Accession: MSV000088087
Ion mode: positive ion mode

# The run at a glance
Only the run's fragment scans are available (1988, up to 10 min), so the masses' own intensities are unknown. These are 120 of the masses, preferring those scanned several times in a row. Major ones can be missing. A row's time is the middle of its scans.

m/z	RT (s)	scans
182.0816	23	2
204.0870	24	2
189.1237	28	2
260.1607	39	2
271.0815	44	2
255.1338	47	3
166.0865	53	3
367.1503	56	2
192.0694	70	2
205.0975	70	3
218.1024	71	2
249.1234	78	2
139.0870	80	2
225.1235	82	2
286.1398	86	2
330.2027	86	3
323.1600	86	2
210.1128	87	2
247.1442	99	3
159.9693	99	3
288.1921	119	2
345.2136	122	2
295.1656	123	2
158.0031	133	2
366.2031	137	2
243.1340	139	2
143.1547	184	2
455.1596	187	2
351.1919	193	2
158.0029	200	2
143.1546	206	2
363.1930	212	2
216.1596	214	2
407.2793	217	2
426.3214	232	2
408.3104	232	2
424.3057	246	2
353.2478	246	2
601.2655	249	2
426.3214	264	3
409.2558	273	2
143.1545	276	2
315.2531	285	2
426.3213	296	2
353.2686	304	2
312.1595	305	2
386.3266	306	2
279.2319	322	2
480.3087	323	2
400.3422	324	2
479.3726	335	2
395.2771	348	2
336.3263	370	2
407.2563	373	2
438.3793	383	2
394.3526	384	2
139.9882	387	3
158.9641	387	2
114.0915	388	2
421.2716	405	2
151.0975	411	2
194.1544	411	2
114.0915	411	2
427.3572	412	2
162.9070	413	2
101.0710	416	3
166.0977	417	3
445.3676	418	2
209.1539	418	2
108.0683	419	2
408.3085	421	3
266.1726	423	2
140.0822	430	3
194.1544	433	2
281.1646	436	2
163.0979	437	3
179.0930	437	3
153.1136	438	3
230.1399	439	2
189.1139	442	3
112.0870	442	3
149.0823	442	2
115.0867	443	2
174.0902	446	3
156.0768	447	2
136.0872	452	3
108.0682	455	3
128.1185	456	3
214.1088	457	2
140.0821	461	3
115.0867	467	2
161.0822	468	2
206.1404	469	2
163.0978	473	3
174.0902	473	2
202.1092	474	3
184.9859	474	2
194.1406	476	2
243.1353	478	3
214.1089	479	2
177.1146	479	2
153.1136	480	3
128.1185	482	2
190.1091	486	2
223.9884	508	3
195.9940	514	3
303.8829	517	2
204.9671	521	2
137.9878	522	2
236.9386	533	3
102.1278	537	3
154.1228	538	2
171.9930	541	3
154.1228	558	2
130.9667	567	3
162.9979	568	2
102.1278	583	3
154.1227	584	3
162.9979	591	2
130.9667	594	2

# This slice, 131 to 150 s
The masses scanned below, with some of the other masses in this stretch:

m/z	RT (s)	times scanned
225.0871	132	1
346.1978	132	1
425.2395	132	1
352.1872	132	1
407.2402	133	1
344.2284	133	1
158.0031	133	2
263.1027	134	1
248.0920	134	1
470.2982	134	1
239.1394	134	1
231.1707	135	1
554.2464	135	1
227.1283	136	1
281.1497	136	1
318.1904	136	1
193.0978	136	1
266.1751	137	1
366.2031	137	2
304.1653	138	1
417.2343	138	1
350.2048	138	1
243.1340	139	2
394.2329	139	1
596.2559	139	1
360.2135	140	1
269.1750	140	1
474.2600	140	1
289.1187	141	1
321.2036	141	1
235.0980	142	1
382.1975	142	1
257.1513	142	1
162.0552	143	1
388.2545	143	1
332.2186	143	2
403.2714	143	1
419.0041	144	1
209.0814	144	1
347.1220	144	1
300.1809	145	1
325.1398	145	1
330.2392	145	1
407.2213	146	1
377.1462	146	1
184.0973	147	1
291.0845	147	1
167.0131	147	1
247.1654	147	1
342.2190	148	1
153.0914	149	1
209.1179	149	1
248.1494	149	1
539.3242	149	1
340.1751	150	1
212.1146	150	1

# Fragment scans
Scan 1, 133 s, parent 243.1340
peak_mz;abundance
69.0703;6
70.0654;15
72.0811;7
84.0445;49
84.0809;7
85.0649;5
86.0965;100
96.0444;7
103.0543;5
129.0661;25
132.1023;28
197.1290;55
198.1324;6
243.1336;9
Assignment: The ion is C11H19N2O4+. Estimated probability 1.00. Class: Carboxylic acids and derivatives.
Fragment ions:
- 243.1336 C11H19N2O4+ precursor
- 197.1290 C10H17N2O2+
- 132.1023 C6H14NO2+
- 129.0661 C5H9N2O2+
- 103.0543 C8H7+
- 96.0444 C5H6NO+
- 86.0965 C5H12N+
- 85.0649 C5H9O+
- 84.0809 C5H10N+
- 84.0445 C4H6NO+
- 72.0811 C4H10N+
- 70.0654 C4H8N+
- 69.0703 C5H9+

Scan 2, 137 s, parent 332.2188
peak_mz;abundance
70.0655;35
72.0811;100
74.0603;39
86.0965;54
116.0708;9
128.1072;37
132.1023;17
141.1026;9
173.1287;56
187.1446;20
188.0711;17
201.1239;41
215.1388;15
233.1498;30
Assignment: Ion C15H30N3O5+, likely [M+H]+ of C15H29N3O5; structure open. Estimated probability 0.97.
Possible structures for C15H29N3O5 [M+H]+ (probability):
- Leu-Thr-Val, CC(C)CC(N)C(=O)NC(C(=O)NC(C(=O)O)C(C)C)C(C)O: 7%
- Val-Thr-Leu, CC(C)CC(NC(=O)C(NC(=O)C(N)C(C)C)C(C)O)C(=O)O: 7%
- not listed: 86%
Fragment ions:
- 233.1498 C10H21N2O4+
- 215.1388 C10H19N2O3+
- 201.1239 C9H17N2O3+
- 187.1446 C9H19N2O2+
- 173.1287 C8H17N2O2+
- 141.1026 C7H13N2O+
- 132.1023 C6H14NO2+
- 128.1072 C7H14NO+
- 116.0708 C5H10NO2+
- 86.0965 C5H12N+
- 74.0603 C3H8NO+
- 72.0811 C4H10N+
- 70.0655 C4H8N+

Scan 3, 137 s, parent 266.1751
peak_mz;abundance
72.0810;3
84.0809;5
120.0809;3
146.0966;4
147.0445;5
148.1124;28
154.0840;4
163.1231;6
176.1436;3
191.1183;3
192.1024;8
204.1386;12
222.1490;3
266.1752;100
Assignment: The ion is C15H24NO3+. Estimated probability 0.99.
Fragment ions:
- 266.1752 C15H24NO3+ precursor
- 222.1490 C13H20NO2+
- 204.1386 C13H18NO+
- 192.1024 C11H14NO2+
- 176.1436 C12H18N+
- 148.1124 C10H14N+
- 146.0966 C10H12N+
- 120.0809 C8H10N+
- 84.0809 C5H10N+
- 72.0810 C4H10N+

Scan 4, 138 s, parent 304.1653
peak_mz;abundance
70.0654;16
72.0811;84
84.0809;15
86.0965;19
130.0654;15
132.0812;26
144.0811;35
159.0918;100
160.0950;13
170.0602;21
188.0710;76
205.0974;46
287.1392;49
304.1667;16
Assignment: [M+H]+ of C16H21N3O3. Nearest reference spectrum Val-trp, CC(C)C(N)C(=O)NC(Cc1c[nH]c2ccccc12)C(=O)O; the fit is partial, so an isomer is as likely. Belongs to Organic acids and derivatives / Carboxylic acids and derivatives.
Fragment ions:
- 304.1667 C16H22N3O3+ precursor
- 287.1392 C16H19N2O3+
- 205.0974 C11H13N2O2+
- 188.0710 C11H10NO2+
- 170.0602 C11H8NO+
- 159.0918 C10H11N2+
- 144.0811 C10H10N+
- 132.0812 C9H10N+
- 130.0654 C9H8N+
- 86.0965 C5H12N+
- 84.0809 C5H10N+
- 72.0811 C4H10N+
- 70.0654 C4H8N+

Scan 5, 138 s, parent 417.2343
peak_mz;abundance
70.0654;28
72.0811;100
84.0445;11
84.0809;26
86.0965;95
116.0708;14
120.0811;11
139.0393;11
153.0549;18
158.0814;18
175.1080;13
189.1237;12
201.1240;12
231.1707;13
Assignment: Ion C18H33N4O7+, likely [M+H]+ of C18H32N4O7; structure open. Estimated probability 0.94.
Fragment ions:
- 231.1707 C11H23N2O3+
- 201.1240 C9H17N2O3+
- 189.1237 C8H17N2O3+
- 175.1080 C7H15N2O3+
- 158.0814 C7H12NO3+
- 153.0549 C8H9O3+
- 139.0393 C7H7O3+
- 120.0811 C8H10N+
- 116.0708 C5H10NO2+
- 86.0965 C5H12N+
- 84.0809 C5H10N+
- 84.0445 C4H6NO+
- 72.0811 C4H10N+
- 70.0654 C4H8N+

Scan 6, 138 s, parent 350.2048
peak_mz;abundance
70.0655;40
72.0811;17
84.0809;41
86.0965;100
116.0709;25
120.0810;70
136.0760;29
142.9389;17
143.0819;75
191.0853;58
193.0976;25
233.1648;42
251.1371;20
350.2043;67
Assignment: Ion C16H29N3NaO4+, likely [M+Na]+ of C16H29N3O4; structure open. Another ion of the same compound would help confirm this. Estimated probability 0.77.
Fragment ions:
- 350.2043 C16H29N3NaO4+ precursor
- 251.1371 C11H20N2NaO3+
- 233.1648 C14H21N2O+
- 193.0976 C10H13N2O2+
- 191.0853 C15H11+
- 143.0819 C6H11N2O2+
- 136.0760 C8H10NO+
- 120.0810 C8H10N+
- 116.0709 C5H10NO2+
- 86.0965 C5H12N+
- 84.0809 C5H10N+
- 72.0811 C4H10N+
- 70.0655 C4H8N+

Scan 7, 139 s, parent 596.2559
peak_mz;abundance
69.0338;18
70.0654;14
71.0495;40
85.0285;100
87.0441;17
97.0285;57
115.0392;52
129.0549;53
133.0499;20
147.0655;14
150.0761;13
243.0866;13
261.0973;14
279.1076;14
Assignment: Ion C25H42NO15+, likely [M+NH4]+ of C25H38O15; structure open. Estimated probability 0.97.
Fragment ions:
- 279.1076 C11H19O8+
- 261.0973 C11H17O7+
- 243.0866 C11H15O6+
- 150.0761 C5H12NO4+
- 147.0655 C6H11O4+
- 133.0499 C5H9O4+
- 129.0549 C6H9O3+
- 115.0392 C5H7O3+
- 97.0285 C5H5O2+
- 87.0441 C4H7O2+
- 85.0285 C4H5O2+
- 71.0495 C4H7O+
- 69.0338 C4H5O+

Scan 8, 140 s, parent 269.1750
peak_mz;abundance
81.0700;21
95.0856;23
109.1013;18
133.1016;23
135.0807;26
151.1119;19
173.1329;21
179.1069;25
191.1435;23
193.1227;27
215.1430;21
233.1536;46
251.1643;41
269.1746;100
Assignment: Mass differences fit H2O to 251.1643, 2 H2O to 233.1536, 3 H2O to 215.1430. Small ions: 151.1119 C10H15O+, 135.0807 C9H11O+, 133.1016 C10H13+, 109.1013 C8H13+, 95.0856 C7H11+, 81.0700 C6H9+.

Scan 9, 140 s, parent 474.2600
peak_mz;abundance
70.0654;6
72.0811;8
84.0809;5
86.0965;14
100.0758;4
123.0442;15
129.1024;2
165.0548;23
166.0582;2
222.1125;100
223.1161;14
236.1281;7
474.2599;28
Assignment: [M+H]+ of C25H35N3O6, probably Di-dihydrocaffeoyl spermidine, O=C(CCc1ccc(O)c(O)c1)NCCCCNCCCNC(=O)CCc1ccc(O)c(O)c1. Estimated probability 0.80. Class: Phenols.
Possible structures for C25H35N3O6 [M+H]+ (probability):
- Di-dihydrocaffeoyl spermidine, O=C(CCc1ccc(O)c(O)c1)NCCCCNCCCNC(=O)CCc1ccc(O)c(O)c1: 80%
- NCCCCN(CCCNC(=O)CCc1ccc(O)c(O)c1)C(=O)CCc1ccc(O)c(O)c1: 6%
- NCCCNCCCCN(C(=O)CCc1ccc(O)c(O)c1)C(=O)CCc1ccc(O)c(O)c1: 3%
- NCCCN(CCCCNC(=O)CCc1ccc(O)c(O)c1)C(=O)CCc1ccc(O)c(O)c1: 3%
- not listed: 8%
Fragment ions:
- 474.2599 C25H36N3O6+ precursor
- 236.1281 C13H18NO3+ (piece *CCCCNC(=O)CCc1ccc(O)c(O)c1)
- 222.1125 C12H16NO3+ (piece *CCCNC(=O)CCc1ccc(O)c(O)c1)
- 165.0548 C9H9O3+ (piece *C(=O)CCc1ccc(O)c(O)c1)
- 123.0442 C7H7O2+ (piece *Cc1ccc(O)c(O)c1)
- 86.0965 C5H12N+
- 84.0809 C5H10N+
- 72.0811 C4H10N+
- 70.0654 C4H8N+

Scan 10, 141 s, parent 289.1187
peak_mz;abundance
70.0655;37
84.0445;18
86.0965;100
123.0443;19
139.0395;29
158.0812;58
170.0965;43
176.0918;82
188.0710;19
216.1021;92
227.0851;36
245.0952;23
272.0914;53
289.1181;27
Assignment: [M+H]+ of C15H16N2O4; best candidate, uncertain: O=C(O)CCC1NC(C(=O)O)Cc2c1[nH]c1ccccc21. This scan alone may not settle the call. Estimated probability 0.67.
Possible structures for C15H16N2O4 [M+H]+ (probability):
- O=C(O)CCC1NC(C(=O)O)Cc2c1[nH]c1ccccc21: 67%
- O=C(O)CCC1(C(=O)O)NCCc2c1[nH]c1ccccc21: 3%
- not listed: 30%
Fragment ions:
- 289.1181 C15H17N2O4+ precursor
- 272.0914 C15H14NO4+
- 216.1021 C13H14NO2+
- 188.0710 C11H10NO2+
- 170.0965 C12H12N+
- 158.0812 C7H12NO3+
- 139.0395 C7H7O3+
- 123.0443 C7H7O2+
- 86.0965 C5H12N+
- 84.0445 C4H6NO+
- 70.0655 C4H8N+

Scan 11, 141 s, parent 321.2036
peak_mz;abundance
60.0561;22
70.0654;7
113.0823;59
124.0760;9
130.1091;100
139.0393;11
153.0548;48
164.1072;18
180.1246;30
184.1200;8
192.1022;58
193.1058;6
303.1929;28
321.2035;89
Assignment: Tentative composition C15H25N6O2+. Estimated probability 0.54.
Fragment ions:
- 321.2035 C15H25N6O2+ precursor
- 303.1929 C15H23N6O+
- 192.1022 C11H14NO2+
- 184.1200 C7H14N5O+
- 180.1246 C8H14N5+
- 164.1072 C10H14NO+
- 124.0760 C7H10NO+
- 113.0823 C4H9N4+
- 70.0654 C4H8N+

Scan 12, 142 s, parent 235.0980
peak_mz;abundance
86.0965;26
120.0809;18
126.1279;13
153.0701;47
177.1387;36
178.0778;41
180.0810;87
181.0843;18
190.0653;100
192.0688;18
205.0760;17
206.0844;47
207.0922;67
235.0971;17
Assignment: Ion C14H11N4+, likely [M+H]+ of C14H10N4; structure open.

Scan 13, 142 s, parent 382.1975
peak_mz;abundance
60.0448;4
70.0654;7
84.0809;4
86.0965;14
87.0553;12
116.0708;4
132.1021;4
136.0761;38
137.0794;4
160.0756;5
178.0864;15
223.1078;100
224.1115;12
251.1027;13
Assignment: Tentatively Ser-Tyr-Ile, CCC(C)C(NC(=O)C(Cc1ccc(O)cc1)NC(=O)C(N)CO)C(=O)O or a related isomer (C18H27N3O6, [M+H]+). Estimated probability 0.52. Class: Polypeptides.
Possible structures for C18H27N3O6 [M+H]+ (probability):
- Ser-Tyr-Ile, CCC(C)C(NC(=O)C(Cc1ccc(O)cc1)NC(=O)C(N)CO)C(=O)O: 18%
- Ser-Tyr-Leu, CC(C)CC(NC(=O)C(Cc1ccc(O)cc1)NC(=O)C(N)CO)C(=O)O: 13%
- not listed: 69%
Fragment ions:
- 251.1027 C12H15N2O4+
- 223.1078 C11H15N2O3+
- 178.0864 C10H12NO2+
- 160.0756 C10H10NO+
- 136.0761 C8H10NO+
- 87.0553 C3H7N2O+
- 86.0965 C5H12N+
- 70.0654 C4H8N+

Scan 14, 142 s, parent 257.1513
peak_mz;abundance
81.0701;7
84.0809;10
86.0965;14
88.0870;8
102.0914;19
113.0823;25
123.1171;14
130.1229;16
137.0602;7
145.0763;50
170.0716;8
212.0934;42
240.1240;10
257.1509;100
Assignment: Mass differences fit NH3 to 240.1240, C2H7N to 212.0934. Small ions: 170.0716 C10H8N3+, 137.0602 C8H9O2+, 130.1229 C7H16NO+, 123.1171 C9H15+, 113.0823 C4H9N4+, 102.0914 C5H12NO+, 88.0870 C3H10N3+, 86.0965 C5H12N+, 84.0809 C5H10N+, 81.0701 C6H9+. Tentative formulas, best first: C13H17N6+ 0.46.

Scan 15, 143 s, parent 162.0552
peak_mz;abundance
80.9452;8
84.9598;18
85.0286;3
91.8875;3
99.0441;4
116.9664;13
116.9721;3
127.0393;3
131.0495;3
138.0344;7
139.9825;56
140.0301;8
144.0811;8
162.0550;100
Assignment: Tentative composition C9H8NO2+.

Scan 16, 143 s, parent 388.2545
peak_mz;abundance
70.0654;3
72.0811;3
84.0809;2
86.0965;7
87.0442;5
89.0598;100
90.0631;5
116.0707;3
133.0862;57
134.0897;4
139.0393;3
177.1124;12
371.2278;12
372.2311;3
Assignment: [M+NH4]+ of C16H34O9, probably Octaethylene glycol, OCCOCCOCCOCCOCCOCCOCCOCCO. Estimated probability 0.89. Class: Organooxygen compounds.
Possible structures for C16H34O9 [M+NH4]+ (probability):
- Octaethylene glycol, OCCOCCOCCOCCOCCOCCOCCOCCO: 89%
- not listed: 11%
Fragment ions:
- 371.2278 C16H35O9+
- 177.1124 C8H17O4+ (piece *CCOCCOCCOCCO)
- 133.0862 C6H13O3+ (piece *CCOCCOCCO)
- 89.0598 C4H9O2+ (piece *CCOCCO)
- 87.0442 C4H7O2+

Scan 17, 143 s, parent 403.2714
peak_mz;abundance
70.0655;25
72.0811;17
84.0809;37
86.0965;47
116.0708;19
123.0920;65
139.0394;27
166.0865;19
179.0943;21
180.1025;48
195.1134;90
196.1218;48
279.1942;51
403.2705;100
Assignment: Small ions: 166.0865 C9H12NO2+, 139.0394 C7H7O3+, 123.0920 C7H11N2+, 116.0708 C5H10NO2+, 86.0965 C5H12N+, 84.0809 C5H10N+, 72.0811 C4H10N+, 70.0655 C4H8N+.

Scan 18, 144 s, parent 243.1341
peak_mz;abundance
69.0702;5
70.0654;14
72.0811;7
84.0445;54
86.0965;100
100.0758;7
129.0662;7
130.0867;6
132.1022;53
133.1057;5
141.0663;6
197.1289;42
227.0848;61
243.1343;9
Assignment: The ion is C11H19N2O4+. Estimated probability 1.00. Class: Carboxylic acids and derivatives.
Fragment ions:
- 243.1343 C11H19N2O4+ precursor
- 197.1289 C10H17N2O2+
- 141.0663 C6H9N2O2+
- 132.1022 C6H14NO2+
- 130.0867 C6H12NO2+
- 129.0662 C5H9N2O2+
- 100.0758 C5H10NO+
- 86.0965 C5H12N+
- 84.0445 C4H6NO+
- 72.0811 C4H10N+
- 70.0654 C4H8N+
- 69.0702 C5H9+

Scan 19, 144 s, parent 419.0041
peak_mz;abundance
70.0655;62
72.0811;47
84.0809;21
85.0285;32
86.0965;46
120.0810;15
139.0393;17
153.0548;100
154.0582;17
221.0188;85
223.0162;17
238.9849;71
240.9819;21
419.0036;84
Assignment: Small ions: 153.0548 C8H9O3+, 139.0393 C7H7O3+, 120.0810 C8H10N+, 86.0965 C5H12N+, 85.0285 C4H5O2+, 84.0809 C5H10N+, 72.0811 C4H10N+, 70.0655 C4H8N+.

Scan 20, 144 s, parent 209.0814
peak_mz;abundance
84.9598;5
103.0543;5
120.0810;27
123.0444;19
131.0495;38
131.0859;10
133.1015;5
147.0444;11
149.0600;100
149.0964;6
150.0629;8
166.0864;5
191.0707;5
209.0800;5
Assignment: Mass differences fit C2H4O2 to 149.0600. Tentative formulas, best first: C11H13O4+ 0.83. Assuming C11H13O4+: peaks explained: 191.0707 C11H11O3+, 149.0600 C9H9O2+, 147.0444 C9H7O2+, 131.0859 C10H11+, 131.0495 C9H7O+, 123.0444 C7H7O2+, 103.0543 C8H7+.

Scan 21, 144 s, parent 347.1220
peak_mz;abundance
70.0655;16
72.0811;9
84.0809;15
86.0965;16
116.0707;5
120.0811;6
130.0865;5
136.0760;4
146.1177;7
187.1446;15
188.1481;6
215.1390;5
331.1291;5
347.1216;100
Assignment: [M+Na]+ of C15H20N2O6, probably Quinoxalinedione + 2Methyl +, Cc1cc2[nH]c(=O)c(=O)n(CC(O)C(O)C(O)CO)c2cc1C. Another ion of the same compound would help confirm this. Estimated probability 0.78.
Fragment ions:
- 347.1216 C15H20N2NaO6+ precursor
- 146.1177 C7H16NO2+
- 136.0760 C8H10NO+
- 130.0865 C6H12NO2+
- 120.0811 C8H10N+
- 116.0707 C5H10NO2+
- 86.0965 C5H12N+
- 84.0809 C5H10N+
- 72.0811 C4H10N+
- 70.0655 C4H8N+

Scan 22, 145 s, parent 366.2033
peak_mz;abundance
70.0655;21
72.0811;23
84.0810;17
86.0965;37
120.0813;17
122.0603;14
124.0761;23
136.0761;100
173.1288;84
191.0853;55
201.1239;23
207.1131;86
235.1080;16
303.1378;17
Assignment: Ion C18H28N3O5+, likely [M+H]+ of C18H27N3O5; structure open. Estimated probability 0.95.
Possible structures for C18H27N3O5 [M+H]+ (probability):
- Ala-Tyr-Leu, CC(C)CC(NC(=O)C(Cc1ccc(O)cc1)NC(=O)C(C)N)C(=O)O: 5%
- Ala-Tyr-Ile, CCC(C)C(NC(=O)C(Cc1ccc(O)cc1)NC(=O)C(C)N)C(=O)O: 4%
- Tyr-Ala-Leu, CC(C)CC(NC(=O)C(C)NC(=O)C(N)Cc1ccc(O)cc1)C(=O)O: 4%
- not listed: 87%
Fragment ions:
- 235.1080 C12H15N2O3+
- 207.1131 C11H15N2O2+
- 201.1239 C9H17N2O3+
- 191.0853 C15H11+
- 173.1288 C8H17N2O2+
- 136.0761 C8H10NO+
- 124.0761 C7H10NO+
- 122.0603 C7H8NO+
- 120.0813 C8H10N+
- 86.0965 C5H12N+
- 84.0810 C5H10N+
- 72.0811 C4H10N+
- 70.0655 C4H8N+

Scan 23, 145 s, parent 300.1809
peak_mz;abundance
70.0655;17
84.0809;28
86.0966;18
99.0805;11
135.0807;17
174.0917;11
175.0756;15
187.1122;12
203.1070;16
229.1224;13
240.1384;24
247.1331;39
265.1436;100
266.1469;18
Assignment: The ion is C15H26NO5+. Estimated probability 1.00.
Fragment ions:
- 265.1436 C15H21O4+
- 247.1331 C15H19O3+
- 229.1224 C15H17O2+
- 203.1070 C13H15O2+
- 187.1122 C13H15O+
- 135.0807 C9H11O+
- 99.0805 C6H11O+

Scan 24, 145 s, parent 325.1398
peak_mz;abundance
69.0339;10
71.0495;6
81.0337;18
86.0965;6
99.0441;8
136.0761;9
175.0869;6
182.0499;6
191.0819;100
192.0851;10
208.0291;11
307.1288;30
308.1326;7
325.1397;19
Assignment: Elutes with scan 21, and together they fit one molecule, C15H20N2O6, as [M+Na]+ there and [M+H]+ here. [M+H]+ of C15H20N2O6, probably Quinoxalinedione + 2Methyl +, Cc1cc2[nH]c(=O)c(=O)n(CC(O)C(O)C(O)CO)c2cc1C. Estimated probability 0.81. Class: Diazanaphthalenes.
Possible structures for C15H20N2O6 [M+H]+ (probability):
- Quinoxalinedione + 2Methyl +, Cc1cc2[nH]c(=O)c(=O)n(CC(O)C(O)C(O)CO)c2cc1C: 81%
- not listed: 19%
Fragment ions:
- 325.1397 C15H21N2O6+ precursor
- 307.1288 C15H19N2O5+
- 191.0819 C10H11N2O2+ (piece *n1c(=O)c(=O)[nH]c2cc(C)c(C)cc21)
- 175.0869 C10H11N2O+
- 136.0761 C8H10NO+
- 99.0441 C5H7O2+
- 86.0965 C5H12N+
- 81.0337 C5H5O+
- 71.0495 C4H7O+
- 69.0339 C4H5O+

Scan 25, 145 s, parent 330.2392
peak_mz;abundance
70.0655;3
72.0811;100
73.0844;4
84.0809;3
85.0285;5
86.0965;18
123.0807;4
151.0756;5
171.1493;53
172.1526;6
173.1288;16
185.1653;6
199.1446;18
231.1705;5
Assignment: Ion C16H32N3O4+, likely [M+H]+ of C16H31N3O4; structure open. Estimated probability 0.97.
Possible structures for C16H31N3O4 [M+H]+ (probability):
- Val-Val-Leu, CC(C)CC(NC(=O)C(NC(=O)C(N)C(C)C)C(C)C)C(=O)O: 29%
- Val-Val-Ile, CCC(C)C(NC(=O)C(NC(=O)C(N)C(C)C)C(C)C)C(=O)O: 18%
- not listed: 53%
Fragment ions:
- 231.1705 C11H23N2O3+
- 199.1446 C10H19N2O2+
- 185.1653 C10H21N2O+
- 173.1288 C8H17N2O2+
- 171.1493 C9H19N2O+
- 151.0756 C9H11O2+
- 86.0965 C5H12N+
- 85.0285 C4H5O2+
- 72.0811 C4H10N+

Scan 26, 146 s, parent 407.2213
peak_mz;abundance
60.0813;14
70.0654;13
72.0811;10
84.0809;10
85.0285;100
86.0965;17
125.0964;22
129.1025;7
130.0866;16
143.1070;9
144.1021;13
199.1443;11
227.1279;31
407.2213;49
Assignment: Ion C18H35N2O6S+, likely [M+H]+ of C18H34N2O6S; structure open. Estimated probability 0.87.
Possible structures for C18H34N2O6S [M+H]+ (probability):
- CCCCCC(CC(=O)OC(CC(=O)[O-])C[N+](C)(C)C)SCC(N)C(=O)O (in silico): 19%
- not listed: 81%
Fragment ions:
- 407.2213 C18H35N2O6S+ precursor
- 227.1279 C12H19O4+
- 199.1443 C10H19N2O2+
- 144.1021 C7H14NO2+
- 143.1070 C8H15O2+
- 130.0866 C6H12NO2+
- 129.1025 C6H13N2O+
- 125.0964 C8H13O+
- 86.0965 C5H12N+
- 85.0285 C4H5O2+
- 84.0809 C5H10N+
- 72.0811 C4H10N+
- 70.0654 C4H8N+
- 60.0813 C3H10N+

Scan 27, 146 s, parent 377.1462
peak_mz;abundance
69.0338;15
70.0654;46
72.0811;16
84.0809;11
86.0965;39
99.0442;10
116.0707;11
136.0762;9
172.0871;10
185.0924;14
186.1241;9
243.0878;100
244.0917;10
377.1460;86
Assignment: [M+H]+ of C17H20N4O6, probably Riboflavin, Cc1cc2nc3c(=O)[nH]c(=O)nc-3n(CC(O)C(O)C(O)CO)c2cc1C. Estimated probability 0.78. Class: Pteridines and derivatives.
Possible structures for C17H20N4O6 [M+H]+ (probability):
- Riboflavin, Cc1cc2nc3c(=O)[nH]c(=O)nc-3n(CC(O)C(O)C(O)CO)c2cc1C: 78%
- Cc1cc2nc3[nH]c(=O)n(CC(O)C(O)C(O)CO)c(=O)c3nc2cc1C: 4%
- not listed: 18%
Fragment ions:
- 377.1460 C17H21N4O6+ precursor
- 243.0878 C12H11N4O2+ (piece *n1c2nc(=O)[nH]c(=O)c-2nc2cc(C)c(C)cc21)
- 186.1241 C8H16N3O2+
- 185.0924 C8H13N2O3+
- 172.0871 C10H10N3+
- 136.0762 C8H10NO+
- 116.0707 C5H10NO2+
- 99.0442 C5H7O2+
- 86.0965 C5H12N+
- 84.0809 C5H10N+
- 72.0811 C4H10N+
- 70.0654 C4H8N+
- 69.0338 C4H5O+

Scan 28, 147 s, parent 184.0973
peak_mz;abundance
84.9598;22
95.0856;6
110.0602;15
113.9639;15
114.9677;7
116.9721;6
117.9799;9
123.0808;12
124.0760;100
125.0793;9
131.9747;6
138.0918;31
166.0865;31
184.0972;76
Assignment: Ion C9H14NO3+, likely [M+H]+ of C9H13NO3; structure open. Estimated probability 0.88.
Possible structures for C9H13NO3 [M+H]+ (probability):
- CC1(C)OC(=O)C2C(=O)NCCC21: 7%
- O=C(O)CC12CCCN1C(=O)CC2 (in silico): 4%
- not listed: 89%
Fragment ions:
- 184.0972 C9H14NO3+ precursor
- 166.0865 C9H12NO2+
- 138.0918 C8H12NO+
- 124.0760 C7H10NO+
- 123.0808 C8H11O+
- 110.0602 C6H8NO+
- 95.0856 C7H11+

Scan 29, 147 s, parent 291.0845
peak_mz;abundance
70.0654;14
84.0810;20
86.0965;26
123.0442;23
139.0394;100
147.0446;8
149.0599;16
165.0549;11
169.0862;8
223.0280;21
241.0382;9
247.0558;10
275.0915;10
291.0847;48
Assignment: Small ions: 169.0862 C9H13O3+, 139.0394 C7H7O3+, 123.0442 C7H7O2+, 86.0965 C5H12N+, 84.0810 C5H10N+, 70.0654 C4H8N+.

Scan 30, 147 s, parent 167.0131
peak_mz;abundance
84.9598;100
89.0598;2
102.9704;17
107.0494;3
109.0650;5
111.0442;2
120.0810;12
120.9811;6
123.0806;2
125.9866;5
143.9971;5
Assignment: Reads as calcium adduct ion (CaC5H7N2O2+). Estimated probability 0.86.

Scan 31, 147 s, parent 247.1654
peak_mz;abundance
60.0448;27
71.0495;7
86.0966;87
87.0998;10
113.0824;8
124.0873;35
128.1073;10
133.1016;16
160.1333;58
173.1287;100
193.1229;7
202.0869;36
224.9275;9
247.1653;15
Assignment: Ion C11H23N2O4+, likely [M+H]+ of C11H22N2O4; structure open. Estimated probability 0.82.
Fragment ions:
- 247.1653 C11H23N2O4+ precursor
- 173.1287 C8H17N2O2+
- 160.1333 C8H18NO2+
- 133.1016 C10H13+
- 128.1073 C7H14NO+
- 86.0966 C5H12N+
- 71.0495 C4H7O+
- 60.0448 C2H6NO+

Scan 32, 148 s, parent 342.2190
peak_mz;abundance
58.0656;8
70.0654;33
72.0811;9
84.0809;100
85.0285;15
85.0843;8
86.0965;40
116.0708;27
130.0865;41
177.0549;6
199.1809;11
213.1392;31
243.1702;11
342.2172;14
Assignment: Small ions: 130.0865 C6H12NO2+, 116.0708 C5H10NO2+, 86.0965 C5H12N+, 85.0285 C4H5O2+, 84.0809 C5H10N+, 72.0811 C4H10N+, 70.0654 C4H8N+, 58.0656 C3H8N+.

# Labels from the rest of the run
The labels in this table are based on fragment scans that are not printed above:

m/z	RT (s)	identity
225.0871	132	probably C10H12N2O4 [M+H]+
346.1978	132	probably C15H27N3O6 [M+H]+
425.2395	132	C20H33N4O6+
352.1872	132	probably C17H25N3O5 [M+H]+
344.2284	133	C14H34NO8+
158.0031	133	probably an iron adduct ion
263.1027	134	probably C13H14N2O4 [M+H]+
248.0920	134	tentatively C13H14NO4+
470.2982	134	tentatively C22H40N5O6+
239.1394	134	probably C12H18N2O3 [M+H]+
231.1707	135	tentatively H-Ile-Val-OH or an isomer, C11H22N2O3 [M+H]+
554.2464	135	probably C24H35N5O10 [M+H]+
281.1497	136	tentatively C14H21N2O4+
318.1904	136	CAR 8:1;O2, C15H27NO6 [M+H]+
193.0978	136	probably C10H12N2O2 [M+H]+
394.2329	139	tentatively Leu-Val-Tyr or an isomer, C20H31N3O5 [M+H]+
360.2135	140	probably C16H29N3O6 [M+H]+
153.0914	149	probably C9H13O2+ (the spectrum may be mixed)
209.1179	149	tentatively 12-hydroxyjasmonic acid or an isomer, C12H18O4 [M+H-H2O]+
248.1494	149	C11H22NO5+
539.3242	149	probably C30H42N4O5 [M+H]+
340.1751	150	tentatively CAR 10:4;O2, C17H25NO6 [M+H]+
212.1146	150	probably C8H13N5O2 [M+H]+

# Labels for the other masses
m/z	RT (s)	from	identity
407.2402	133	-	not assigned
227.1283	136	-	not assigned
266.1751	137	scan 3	C15H24NO3+
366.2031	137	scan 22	probably C18H27N3O5 [M+H]+
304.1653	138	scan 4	tentatively Val-trp or an isomer, C16H21N3O3 [M+H]+
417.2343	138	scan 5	probably C18H32N4O7 [M+H]+
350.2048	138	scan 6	probably C16H29N3O4 [M+Na]+
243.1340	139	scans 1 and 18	C11H19N2O4+
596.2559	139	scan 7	probably C25H38O15 [M+NH4]+
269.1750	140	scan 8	not assigned
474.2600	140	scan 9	likely Di-dihydrocaffeoyl spermidine, C25H35N3O6 [M+H]+
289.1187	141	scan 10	tentatively O=C(O)CCC1NC(C(=O)O)Cc2c1[nH]c1ccccc21, C15H16N2O4 [M+H]+
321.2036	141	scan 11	tentatively C15H25N6O2+
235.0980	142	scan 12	probably C14H10N4 [M+H]+
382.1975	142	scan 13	tentatively Ser-Tyr-Ile or an isomer, C18H27N3O6 [M+H]+
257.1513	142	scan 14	not assigned
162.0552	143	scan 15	tentatively C9H8NO2+
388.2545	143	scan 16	likely Octaethylene glycol, C16H34O9 [M+NH4]+, usually a lab contaminant
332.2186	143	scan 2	probably C15H29N3O5 [M+H]+
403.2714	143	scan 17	not assigned
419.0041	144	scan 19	not assigned
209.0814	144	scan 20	not assigned
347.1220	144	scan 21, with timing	probably [M+Na]+ of the molecule that gives 325.1398 (likely Quinoxalinedione + 2Methyl +)
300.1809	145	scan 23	C15H26NO5+
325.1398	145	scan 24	likely Quinoxalinedione + 2Methyl +, C15H20N2O6 [M+H]+
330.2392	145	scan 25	probably C16H31N3O4 [M+H]+
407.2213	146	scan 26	probably C18H34N2O6S [M+H]+
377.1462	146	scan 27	likely Riboflavin, C17H20N4O6 [M+H]+
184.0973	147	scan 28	probably C9H13NO3 [M+H]+
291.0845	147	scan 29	not assigned
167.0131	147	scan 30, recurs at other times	probably a calcium adduct ion (perhaps background, or a peak's tail)
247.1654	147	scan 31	probably C11H22N2O4 [M+H]+
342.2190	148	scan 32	not assigned

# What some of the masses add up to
- At 145 s, 2 masses probably come from one molecule, likely Quinoxalinedione + 2Methyl + (C15H20N2O6): 325.1398 [M+H]+ and 347.1220 [M+Na]+.